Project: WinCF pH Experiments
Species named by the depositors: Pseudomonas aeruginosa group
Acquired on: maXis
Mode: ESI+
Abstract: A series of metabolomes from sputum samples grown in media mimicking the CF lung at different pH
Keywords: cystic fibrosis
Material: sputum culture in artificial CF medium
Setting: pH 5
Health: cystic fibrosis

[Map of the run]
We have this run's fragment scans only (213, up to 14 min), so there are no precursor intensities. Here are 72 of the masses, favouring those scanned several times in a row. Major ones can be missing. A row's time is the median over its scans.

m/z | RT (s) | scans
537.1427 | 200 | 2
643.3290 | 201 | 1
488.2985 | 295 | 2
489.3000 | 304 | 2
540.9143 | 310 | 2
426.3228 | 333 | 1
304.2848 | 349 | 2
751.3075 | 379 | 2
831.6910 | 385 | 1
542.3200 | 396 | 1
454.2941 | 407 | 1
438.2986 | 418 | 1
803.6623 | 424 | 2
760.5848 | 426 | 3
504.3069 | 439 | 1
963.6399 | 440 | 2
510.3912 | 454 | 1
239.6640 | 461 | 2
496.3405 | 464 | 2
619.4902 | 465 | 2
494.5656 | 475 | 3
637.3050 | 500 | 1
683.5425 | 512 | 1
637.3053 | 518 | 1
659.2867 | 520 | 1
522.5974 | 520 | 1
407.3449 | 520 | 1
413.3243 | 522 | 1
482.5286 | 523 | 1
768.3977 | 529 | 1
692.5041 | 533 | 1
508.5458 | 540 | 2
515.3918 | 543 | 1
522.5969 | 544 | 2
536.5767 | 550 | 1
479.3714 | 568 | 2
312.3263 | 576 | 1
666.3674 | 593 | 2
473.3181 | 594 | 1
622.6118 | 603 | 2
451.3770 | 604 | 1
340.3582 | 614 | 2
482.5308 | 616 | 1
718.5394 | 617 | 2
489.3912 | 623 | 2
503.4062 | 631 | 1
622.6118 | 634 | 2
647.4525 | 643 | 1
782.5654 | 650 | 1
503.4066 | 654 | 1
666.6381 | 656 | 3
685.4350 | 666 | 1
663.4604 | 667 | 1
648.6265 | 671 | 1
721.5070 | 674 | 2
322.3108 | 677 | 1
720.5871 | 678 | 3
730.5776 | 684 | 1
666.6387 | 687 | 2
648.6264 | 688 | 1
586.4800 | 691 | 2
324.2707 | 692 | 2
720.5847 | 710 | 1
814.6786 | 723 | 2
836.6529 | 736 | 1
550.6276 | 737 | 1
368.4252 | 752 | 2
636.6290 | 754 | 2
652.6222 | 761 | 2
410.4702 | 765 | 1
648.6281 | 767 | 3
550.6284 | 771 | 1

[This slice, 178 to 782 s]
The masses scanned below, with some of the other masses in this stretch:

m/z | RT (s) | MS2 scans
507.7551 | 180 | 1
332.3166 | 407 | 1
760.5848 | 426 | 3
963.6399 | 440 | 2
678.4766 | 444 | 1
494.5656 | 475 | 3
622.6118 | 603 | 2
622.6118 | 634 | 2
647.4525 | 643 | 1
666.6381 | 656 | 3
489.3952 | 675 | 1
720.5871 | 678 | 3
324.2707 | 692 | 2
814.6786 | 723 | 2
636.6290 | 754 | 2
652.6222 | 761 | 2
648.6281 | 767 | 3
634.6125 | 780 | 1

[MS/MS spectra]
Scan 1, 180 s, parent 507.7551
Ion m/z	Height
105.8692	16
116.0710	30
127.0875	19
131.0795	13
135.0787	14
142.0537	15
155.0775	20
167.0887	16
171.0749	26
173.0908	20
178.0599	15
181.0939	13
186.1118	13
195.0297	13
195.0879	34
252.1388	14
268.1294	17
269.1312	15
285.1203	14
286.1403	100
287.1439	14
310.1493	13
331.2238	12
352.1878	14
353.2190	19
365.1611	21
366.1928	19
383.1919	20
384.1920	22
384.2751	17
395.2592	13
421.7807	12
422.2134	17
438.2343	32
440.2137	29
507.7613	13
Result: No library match. No confident formula. Small ions: 127.0875 C6H11N2O+, 116.0710 C5H10NO2+.

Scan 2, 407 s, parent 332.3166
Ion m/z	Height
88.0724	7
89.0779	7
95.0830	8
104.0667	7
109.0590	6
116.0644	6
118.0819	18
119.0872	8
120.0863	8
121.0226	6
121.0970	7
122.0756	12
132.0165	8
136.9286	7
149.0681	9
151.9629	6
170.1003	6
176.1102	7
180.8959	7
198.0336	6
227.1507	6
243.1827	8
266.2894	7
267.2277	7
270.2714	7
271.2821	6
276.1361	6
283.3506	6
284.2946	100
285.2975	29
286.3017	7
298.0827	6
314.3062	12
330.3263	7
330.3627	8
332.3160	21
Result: Tentative composition C19H42NO3+. Confidence 0.85.
Peak formulas, by exact mass: 284.2946 = C18H38NO+; 314.3062 = C19H40NO2+; 332.3160 = C19H42NO3+ precursor

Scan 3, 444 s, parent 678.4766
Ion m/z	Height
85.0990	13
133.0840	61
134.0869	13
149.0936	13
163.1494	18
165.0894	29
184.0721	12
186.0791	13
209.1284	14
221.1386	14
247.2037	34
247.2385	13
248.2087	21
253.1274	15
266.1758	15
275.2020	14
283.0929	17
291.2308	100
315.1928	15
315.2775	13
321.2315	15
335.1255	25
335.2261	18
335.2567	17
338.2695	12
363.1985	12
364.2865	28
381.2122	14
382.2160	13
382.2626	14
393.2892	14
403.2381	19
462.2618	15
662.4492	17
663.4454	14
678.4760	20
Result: Tentative composition C35H68NO11+.

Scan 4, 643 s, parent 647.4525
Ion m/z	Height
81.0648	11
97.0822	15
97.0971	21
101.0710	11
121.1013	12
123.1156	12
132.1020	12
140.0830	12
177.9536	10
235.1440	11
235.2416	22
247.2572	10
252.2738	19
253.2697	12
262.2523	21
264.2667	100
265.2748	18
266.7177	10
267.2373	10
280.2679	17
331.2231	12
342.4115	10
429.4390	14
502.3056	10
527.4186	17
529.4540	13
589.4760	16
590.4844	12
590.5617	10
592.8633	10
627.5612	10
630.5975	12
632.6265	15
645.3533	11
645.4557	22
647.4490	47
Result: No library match. No confident formula. Small ions: 121.1013 C9H13+, 101.0710 C4H9N2O+.

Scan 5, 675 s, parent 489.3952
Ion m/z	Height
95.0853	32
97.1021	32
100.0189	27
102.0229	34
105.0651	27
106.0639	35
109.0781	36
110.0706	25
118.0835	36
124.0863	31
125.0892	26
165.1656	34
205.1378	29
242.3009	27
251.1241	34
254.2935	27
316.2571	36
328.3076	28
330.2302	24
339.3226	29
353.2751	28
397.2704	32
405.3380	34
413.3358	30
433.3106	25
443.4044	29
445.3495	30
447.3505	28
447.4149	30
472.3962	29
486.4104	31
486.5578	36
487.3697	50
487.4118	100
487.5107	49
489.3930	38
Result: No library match. No confident formula. Small ions: 124.0863 C6H10N3+, 110.0706 C5H8N3+, 105.0651 C3H9N2O2+, 97.1021 C7H13+, 95.0853 C7H11+.

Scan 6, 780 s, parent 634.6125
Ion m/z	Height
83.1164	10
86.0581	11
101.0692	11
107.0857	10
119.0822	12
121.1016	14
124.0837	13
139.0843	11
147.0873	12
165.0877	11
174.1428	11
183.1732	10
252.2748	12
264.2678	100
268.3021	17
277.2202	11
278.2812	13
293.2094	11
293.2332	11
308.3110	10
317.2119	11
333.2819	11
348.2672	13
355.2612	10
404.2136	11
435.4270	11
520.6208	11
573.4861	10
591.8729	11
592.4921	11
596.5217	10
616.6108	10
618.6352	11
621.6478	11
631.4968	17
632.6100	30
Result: Tentatively the lipid Cer 41:1;O3 (C41H81NO4, [M+H-H2O]+). Some main peaks are unassigned, so the spectrum may be mixed.

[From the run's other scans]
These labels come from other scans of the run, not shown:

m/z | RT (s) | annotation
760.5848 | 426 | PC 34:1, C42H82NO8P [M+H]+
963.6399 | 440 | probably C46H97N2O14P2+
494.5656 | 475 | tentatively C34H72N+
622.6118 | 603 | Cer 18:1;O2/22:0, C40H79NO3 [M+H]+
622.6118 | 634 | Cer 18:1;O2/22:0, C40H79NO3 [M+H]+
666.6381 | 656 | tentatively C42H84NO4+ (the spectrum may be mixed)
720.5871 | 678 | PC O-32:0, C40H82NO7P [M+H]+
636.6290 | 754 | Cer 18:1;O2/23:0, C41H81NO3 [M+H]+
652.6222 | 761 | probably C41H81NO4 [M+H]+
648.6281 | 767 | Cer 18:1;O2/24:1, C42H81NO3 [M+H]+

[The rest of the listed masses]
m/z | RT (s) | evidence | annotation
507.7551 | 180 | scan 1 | unlabelled
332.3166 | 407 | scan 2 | tentatively C19H42NO3+
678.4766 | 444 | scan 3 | tentatively C35H68NO11+
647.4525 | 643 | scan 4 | unlabelled
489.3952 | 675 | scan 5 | unlabelled
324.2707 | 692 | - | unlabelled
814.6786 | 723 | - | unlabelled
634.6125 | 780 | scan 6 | tentatively Cer 41:1;O3, C41H81NO4 [M+H-H2O]+ (the spectrum may be mixed)